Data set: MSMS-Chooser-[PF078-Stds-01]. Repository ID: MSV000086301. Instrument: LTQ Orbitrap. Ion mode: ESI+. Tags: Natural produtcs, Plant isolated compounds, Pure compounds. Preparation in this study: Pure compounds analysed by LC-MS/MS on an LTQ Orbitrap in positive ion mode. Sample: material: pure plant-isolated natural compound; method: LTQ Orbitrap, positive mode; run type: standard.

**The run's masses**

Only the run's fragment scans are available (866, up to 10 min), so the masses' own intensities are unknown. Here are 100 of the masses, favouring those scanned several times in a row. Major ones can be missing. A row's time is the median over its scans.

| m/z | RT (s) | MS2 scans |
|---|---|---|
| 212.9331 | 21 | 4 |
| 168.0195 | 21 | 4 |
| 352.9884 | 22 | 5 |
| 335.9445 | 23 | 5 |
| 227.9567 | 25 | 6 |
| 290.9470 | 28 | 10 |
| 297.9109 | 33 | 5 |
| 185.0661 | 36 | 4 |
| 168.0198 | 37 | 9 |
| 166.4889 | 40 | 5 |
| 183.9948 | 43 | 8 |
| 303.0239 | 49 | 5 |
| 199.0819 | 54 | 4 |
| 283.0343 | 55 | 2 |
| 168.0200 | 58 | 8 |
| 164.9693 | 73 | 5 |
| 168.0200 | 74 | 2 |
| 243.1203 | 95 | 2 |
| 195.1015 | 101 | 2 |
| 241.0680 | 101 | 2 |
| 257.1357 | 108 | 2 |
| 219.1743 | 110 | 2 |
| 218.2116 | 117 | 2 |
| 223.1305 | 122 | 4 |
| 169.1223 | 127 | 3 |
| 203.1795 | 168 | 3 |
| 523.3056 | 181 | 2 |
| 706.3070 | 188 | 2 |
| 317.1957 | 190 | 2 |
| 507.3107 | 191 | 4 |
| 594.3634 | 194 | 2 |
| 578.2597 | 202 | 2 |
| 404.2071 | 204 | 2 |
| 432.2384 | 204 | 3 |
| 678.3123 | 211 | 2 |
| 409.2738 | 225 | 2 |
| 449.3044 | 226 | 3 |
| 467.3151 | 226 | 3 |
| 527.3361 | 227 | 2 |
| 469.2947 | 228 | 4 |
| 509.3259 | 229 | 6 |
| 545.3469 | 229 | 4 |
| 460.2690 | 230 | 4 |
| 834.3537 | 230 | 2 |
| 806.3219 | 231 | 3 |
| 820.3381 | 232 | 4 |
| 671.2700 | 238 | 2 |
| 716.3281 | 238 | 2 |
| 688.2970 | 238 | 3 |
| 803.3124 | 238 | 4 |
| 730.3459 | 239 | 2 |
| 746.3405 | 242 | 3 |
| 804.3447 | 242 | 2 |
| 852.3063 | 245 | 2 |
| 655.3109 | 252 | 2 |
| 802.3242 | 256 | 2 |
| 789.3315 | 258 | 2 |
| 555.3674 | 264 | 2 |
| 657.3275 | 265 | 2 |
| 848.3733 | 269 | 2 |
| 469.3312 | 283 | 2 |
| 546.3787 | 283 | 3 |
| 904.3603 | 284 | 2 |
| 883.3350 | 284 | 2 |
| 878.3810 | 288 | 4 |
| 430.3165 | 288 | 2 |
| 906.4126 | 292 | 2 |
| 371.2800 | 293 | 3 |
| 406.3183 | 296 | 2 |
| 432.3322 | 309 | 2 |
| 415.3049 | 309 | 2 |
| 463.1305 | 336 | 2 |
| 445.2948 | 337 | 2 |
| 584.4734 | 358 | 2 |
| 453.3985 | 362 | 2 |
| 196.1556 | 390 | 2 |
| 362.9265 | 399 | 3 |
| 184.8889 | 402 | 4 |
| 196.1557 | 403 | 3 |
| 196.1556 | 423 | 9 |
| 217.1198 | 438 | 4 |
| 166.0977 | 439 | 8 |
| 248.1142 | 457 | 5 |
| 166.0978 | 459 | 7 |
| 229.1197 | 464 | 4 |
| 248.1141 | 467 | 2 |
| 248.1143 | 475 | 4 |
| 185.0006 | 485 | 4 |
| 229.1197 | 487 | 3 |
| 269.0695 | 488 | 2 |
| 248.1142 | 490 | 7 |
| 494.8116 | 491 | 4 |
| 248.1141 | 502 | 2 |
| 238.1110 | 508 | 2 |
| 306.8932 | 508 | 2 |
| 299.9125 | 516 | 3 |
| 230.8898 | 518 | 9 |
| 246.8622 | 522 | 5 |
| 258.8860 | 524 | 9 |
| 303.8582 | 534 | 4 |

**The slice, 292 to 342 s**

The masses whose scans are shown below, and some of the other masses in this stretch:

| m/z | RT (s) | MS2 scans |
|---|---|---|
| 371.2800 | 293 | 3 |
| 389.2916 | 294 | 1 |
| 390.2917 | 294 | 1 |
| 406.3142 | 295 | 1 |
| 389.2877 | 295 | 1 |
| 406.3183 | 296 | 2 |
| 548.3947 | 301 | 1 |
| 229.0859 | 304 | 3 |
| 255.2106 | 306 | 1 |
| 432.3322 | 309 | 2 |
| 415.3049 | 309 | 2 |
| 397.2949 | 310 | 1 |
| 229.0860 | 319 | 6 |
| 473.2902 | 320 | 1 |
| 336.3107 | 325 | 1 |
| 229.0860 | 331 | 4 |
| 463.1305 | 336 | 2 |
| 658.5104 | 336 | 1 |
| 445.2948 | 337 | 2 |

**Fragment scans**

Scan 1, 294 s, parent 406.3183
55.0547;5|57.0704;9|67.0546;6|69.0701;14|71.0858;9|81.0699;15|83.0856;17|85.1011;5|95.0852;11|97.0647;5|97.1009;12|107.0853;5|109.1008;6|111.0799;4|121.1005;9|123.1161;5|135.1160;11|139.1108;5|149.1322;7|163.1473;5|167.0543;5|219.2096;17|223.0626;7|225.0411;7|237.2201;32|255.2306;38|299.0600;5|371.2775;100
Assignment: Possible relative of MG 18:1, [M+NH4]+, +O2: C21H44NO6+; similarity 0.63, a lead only. Tentative formulas, best first: C21H44NO6+ 0.25. Fragments with one fitting formula: 135.1160 C10H15+, 97.1009 C7H13+, 83.0856 C6H11+, 81.0699 C6H9+, 69.0701 C5H9+.

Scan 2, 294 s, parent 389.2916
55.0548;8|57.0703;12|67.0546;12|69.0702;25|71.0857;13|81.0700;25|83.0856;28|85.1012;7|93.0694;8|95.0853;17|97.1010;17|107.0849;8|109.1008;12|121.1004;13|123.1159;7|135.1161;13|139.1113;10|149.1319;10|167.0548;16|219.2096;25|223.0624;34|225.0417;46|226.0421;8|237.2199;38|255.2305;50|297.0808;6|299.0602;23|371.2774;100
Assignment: Fragments with one fitting formula: 97.1010 C7H13+, 95.0853 C7H11+, 83.0856 C6H11+, 81.0700 C6H9+, 69.0702 C5H9+.

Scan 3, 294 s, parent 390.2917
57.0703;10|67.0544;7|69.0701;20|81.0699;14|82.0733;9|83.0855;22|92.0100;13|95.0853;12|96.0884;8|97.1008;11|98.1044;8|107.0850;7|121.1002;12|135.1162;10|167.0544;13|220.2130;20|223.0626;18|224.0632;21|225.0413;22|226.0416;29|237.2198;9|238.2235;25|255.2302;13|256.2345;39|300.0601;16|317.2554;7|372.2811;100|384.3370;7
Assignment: Mass differences fit H2O to 372.2811. Fragments with one fitting formula: 97.1008 C7H13+, 95.0853 C7H11+, 83.0855 C6H11+, 81.0699 C6H9+, 69.0701 C5H9+.

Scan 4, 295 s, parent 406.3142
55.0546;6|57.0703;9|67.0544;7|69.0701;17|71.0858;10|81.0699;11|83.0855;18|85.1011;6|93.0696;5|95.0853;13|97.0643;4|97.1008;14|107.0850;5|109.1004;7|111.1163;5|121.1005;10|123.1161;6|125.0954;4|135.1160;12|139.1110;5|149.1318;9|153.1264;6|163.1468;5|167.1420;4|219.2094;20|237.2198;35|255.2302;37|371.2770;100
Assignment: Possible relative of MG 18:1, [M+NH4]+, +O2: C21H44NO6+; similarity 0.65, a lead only. Tentative formulas, best first: C21H44NO6+ 0.14. Mass differences fit H2O + NH3 to 371.2770. Fragments with one fitting formula: 135.1160 C10H15+, 97.1008 C7H13+, 95.0853 C7H11+, 83.0855 C6H11+, 69.0701 C5H9+.

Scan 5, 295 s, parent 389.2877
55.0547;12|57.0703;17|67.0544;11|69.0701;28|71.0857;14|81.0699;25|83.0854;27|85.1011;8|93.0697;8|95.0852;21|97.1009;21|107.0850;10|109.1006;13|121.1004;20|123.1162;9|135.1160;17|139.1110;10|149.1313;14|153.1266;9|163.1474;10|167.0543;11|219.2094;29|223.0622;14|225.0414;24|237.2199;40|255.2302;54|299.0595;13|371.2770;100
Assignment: Fragment formulas: 371.2770 C21H39O5+, 255.2302 C16H31O2+, 237.2199 C16H29O+, 83.0854 C6H11+, 81.0699 C6H9+, 69.0701 C5H9+. Ion C21H41O6+; neutral C21H40O6, RDBE 2; structure open.

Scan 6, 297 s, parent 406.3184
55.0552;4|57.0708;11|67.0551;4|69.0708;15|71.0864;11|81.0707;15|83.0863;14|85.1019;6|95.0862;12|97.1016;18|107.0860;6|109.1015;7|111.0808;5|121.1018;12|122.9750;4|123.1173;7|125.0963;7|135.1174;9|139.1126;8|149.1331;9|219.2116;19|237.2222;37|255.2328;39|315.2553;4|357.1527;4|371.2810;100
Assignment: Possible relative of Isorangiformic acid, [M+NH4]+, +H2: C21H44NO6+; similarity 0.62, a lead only. Tentative formulas, best first: C21H44NO6+ 0.11. Mass differences fit H2O + NH3 to 371.2810. Fragments with one fitting formula: 97.1016 C7H13+, 95.0862 C7H11+, 83.0863 C6H11+, 81.0707 C6H9+, 69.0708 C5H9+.

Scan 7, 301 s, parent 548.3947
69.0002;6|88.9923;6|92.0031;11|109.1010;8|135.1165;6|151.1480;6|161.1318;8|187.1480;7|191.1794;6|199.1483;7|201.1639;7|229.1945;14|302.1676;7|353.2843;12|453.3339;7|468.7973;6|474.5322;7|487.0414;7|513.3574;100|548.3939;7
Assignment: Best ion formula, uncertain: C32H54NO6+. Estimated probability 0.66.

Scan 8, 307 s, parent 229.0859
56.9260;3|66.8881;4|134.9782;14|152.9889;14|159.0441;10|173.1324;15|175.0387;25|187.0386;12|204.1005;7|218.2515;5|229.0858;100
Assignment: Assigned product ions: 187.0386 C11H7O3+, 175.0387 C10H7O3+. Best ion formula, uncertain: C14H13O3+.

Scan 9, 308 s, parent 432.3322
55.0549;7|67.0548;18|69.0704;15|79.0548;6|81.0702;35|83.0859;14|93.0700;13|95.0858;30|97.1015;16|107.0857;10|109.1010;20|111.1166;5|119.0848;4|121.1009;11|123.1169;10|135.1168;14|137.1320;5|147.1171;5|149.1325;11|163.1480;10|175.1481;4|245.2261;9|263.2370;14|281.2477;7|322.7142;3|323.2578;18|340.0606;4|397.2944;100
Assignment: Assigned product ions: 397.2944 C23H41O5+, 323.2578 C20H35O3+, 109.1010 C8H13+, 95.0858 C7H11+, 81.0702 C6H9+, 67.0548 C5H7+. Ion C23H46NO6+, likely [M+NH4]+ of C23H42O6; structure open. Estimated probability 0.99.

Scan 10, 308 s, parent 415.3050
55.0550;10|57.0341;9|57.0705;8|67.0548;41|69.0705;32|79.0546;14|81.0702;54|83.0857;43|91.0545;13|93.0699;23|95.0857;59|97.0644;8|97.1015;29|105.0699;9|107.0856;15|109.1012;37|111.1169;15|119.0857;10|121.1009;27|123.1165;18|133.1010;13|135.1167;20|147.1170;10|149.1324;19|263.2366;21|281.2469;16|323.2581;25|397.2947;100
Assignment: Comes out with scan 9, and together they fit one molecule, C23H42O6, as [M+NH4]+ there and [M+H]+ here. So this ion is probably C23H43O6+.

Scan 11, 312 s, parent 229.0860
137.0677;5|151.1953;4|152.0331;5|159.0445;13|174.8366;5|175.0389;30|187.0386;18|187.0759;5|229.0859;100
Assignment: Assigned ions: 187.0759 C12H11O2+, 187.0386 C11H7O3+, 175.0389 C10H7O3+, 159.0445 C10H7O2+. Composition C14H13O3+; not identified further. Estimated probability 1.00. Class: Coumarins and derivatives.
Possible structures (probability):
- CC1(C)Oc2ccc3ccc(=O)oc3c2CC1O as [M+H-H2O]+: 0.10
- Seselin, CC1(C)C=Cc2c(ccc3ccc(=O)oc23)O1 as [M+H]+: 0.05
- angenomalin, C=C(C)C1Cc2c(ccc3ccc(=O)oc23)O1 as [M+H]+: 0.04
- none of these: 0.81

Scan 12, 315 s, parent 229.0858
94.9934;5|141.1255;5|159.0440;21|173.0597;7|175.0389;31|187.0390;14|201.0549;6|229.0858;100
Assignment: Peaks explained: 187.0390 C11H7O3+, 175.0389 C10H7O3+, 173.0597 C11H9O2+, 159.0440 C10H7O2+. Ion C14H13O3+, likely [M+H]+ of C14H12O3; structure open. Estimated probability 0.81. Class: Coumarins and derivatives.
Possible structures for C14H12O3 [M+H]+ (probability):
- Seselin, CC1(C)C=Cc2c(ccc3ccc(=O)oc23)O1: 0.09
- angenomalin, C=C(C)C1Cc2c(ccc3ccc(=O)oc23)O1: 0.07
- none of these: 0.84

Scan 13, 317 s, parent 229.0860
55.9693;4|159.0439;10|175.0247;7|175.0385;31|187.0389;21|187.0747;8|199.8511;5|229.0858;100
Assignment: Assigned ions: 187.0389 C11H7O3+, 175.0385 C10H7O3+. Composition C14H13O3+; not identified further. Estimated probability 1.00. Class: Coumarins and derivatives.
Possible structures (probability):
- CC1(C)Oc2ccc3ccc(=O)oc3c2CC1O as [M+H-H2O]+: 0.10
- Seselin, CC1(C)C=Cc2c(ccc3ccc(=O)oc23)O1 as [M+H]+: 0.05
- angenomalin, C=C(C)C1Cc2c(ccc3ccc(=O)oc23)O1 as [M+H]+: 0.04
- none of these: 0.81

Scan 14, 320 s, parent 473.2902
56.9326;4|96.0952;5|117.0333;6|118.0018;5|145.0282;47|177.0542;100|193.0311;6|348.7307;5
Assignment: Assigned ions: 177.0542 C10H9O3+, 145.0282 C9H5O2+. Ion C28H41O6+, likely [M+H]+ of C28H40O6; structure open. Estimated probability 0.88.
Possible structures for C28H40O6 [M+H]+ (probability):
- COc1cc(C=CC(=O)OCCCCCC=CCC=CCCCCCCCC(=O)O)ccc1O (in silico): 0.17
- none of these: 0.83

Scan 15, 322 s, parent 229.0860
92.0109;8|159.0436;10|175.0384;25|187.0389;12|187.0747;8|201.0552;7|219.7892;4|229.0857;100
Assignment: Fragments: 201.0552 C12H9O3+, 187.0747 C12H11O2+, 187.0389 C11H7O3+, 175.0384 C10H7O3+, 159.0436 C10H7O2+. Composition C14H13O3+; not identified further. Estimated probability 1.00. Class: Coumarins and derivatives.
Possible structures (probability):
- CC1(C)Oc2ccc3ccc(=O)oc3c2CC1O as [M+H-H2O]+: 0.10
- Seselin, CC1(C)C=Cc2c(ccc3ccc(=O)oc23)O1 as [M+H]+: 0.05
- angenomalin, C=C(C)C1Cc2c(ccc3ccc(=O)oc23)O1 as [M+H]+: 0.04
- none of these: 0.81

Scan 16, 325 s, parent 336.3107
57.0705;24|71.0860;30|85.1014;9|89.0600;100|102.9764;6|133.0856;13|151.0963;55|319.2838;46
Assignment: Fragments: 319.2838 C18H39O4+, 151.0963 C6H15O4+, 85.1014 C6H13+, 71.0860 C5H11+, 57.0705 C4H9+. [M+NH4]+ of C18H38O4; probably Triethylene Glycol Monododecyl Ether, CCCCCCCCCCCCOCCOCCOCCO or a near isomer. Estimated probability 0.78. Class: Organooxygen compounds.

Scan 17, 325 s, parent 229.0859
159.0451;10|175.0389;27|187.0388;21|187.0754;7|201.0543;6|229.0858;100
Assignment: Assigned ions: 187.0388 C11H7O3+, 175.0389 C10H7O3+. Composition C14H13O3+; not identified further. Estimated probability 1.00. Class: Coumarins and derivatives.
Possible structures (probability):
- CC1(C)Oc2ccc3ccc(=O)oc3c2CC1O as [M+H-H2O]+: 0.10
- Seselin, CC1(C)C=Cc2c(ccc3ccc(=O)oc23)O1 as [M+H]+: 0.05
- angenomalin, C=C(C)C1Cc2c(ccc3ccc(=O)oc23)O1 as [M+H]+: 0.04
- none of these: 0.81

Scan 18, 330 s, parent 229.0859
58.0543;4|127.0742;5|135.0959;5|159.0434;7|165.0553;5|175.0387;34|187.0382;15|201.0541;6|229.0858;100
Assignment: Fragments: 187.0382 C11H7O3+, 175.0387 C10H7O3+, 159.0434 C10H7O2+. Ion C14H13O3+, likely [M+H]+ of C14H12O3; structure open. Estimated probability 0.79. Class: Coumarins and derivatives.
Possible structures for C14H12O3 [M+H]+ (probability):
- Seselin, CC1(C)C=Cc2c(ccc3ccc(=O)oc23)O1: 0.09
- angenomalin, C=C(C)C1Cc2c(ccc3ccc(=O)oc23)O1: 0.07
- none of these: 0.84

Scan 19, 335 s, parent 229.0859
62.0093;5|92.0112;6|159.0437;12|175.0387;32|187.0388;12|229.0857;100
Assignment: Fragment formulas: 187.0388 C11H7O3+, 175.0387 C10H7O3+. Composition C14H13O3+; not identified further. Estimated probability 1.00. Class: Coumarins and derivatives.
Possible structures for C14H14O4 [M+H-H2O]+ (probability):
- CC1(C)Oc2ccc3ccc(=O)oc3c2CC1O: 0.27
- Aegelinol, CC1(C)Oc2cc3oc(=O)ccc3cc2CC1O: 0.04
- none of these: 0.69

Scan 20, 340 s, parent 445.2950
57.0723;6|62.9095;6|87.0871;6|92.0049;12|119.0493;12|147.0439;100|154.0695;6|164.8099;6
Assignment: Peaks explained: 147.0439 C9H7O2+, 119.0493 C8H7O+. Best ion formula, uncertain: C27H41O5+. Estimated probability 0.86.

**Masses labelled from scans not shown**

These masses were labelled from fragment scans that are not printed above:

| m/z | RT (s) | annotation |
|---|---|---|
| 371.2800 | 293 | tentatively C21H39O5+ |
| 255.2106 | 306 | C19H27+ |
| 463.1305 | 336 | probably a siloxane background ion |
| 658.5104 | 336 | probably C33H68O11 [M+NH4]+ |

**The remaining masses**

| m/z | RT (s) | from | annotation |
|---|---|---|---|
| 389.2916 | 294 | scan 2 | unknown |
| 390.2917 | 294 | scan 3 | unknown |
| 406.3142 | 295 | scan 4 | unknown |
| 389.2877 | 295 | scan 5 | C21H41O6+ |
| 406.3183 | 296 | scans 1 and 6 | unknown |
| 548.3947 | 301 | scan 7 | tentatively C32H54NO6+ |
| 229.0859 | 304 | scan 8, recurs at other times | tentatively C14H13O3+ (perhaps background, or a peak's tail) |
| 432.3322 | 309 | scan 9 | probably C23H42O6 [M+NH4]+ |
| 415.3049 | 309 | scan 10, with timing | probably [M+H]+ of the molecule that gives 432.3322 (C23H42O6) |
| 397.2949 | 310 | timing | probably [M+H-H2O]+ of the molecule that gives 432.3322 (C23H42O6) |
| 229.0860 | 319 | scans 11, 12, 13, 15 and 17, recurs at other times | probably C14H12O3 [M+H]+ (perhaps background, or a peak's tail) |
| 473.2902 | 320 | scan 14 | probably C28H40O6 [M+H]+ |
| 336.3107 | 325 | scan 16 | likely Triethylene Glycol Monododecyl Ether or an isomer, C18H38O4 [M+NH4]+, usually a lab contaminant |
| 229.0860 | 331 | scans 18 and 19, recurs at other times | probably C14H12O3 [M+H]+ (perhaps background, or a peak's tail) |
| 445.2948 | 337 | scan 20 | tentatively C27H41O5+ |

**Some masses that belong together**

- At 309 s, 3 masses probably come from one molecule, C23H42O6: 432.3322 [M+NH4]+, 415.3049 [M+H]+ and 397.2949 [M+H-H2O]+.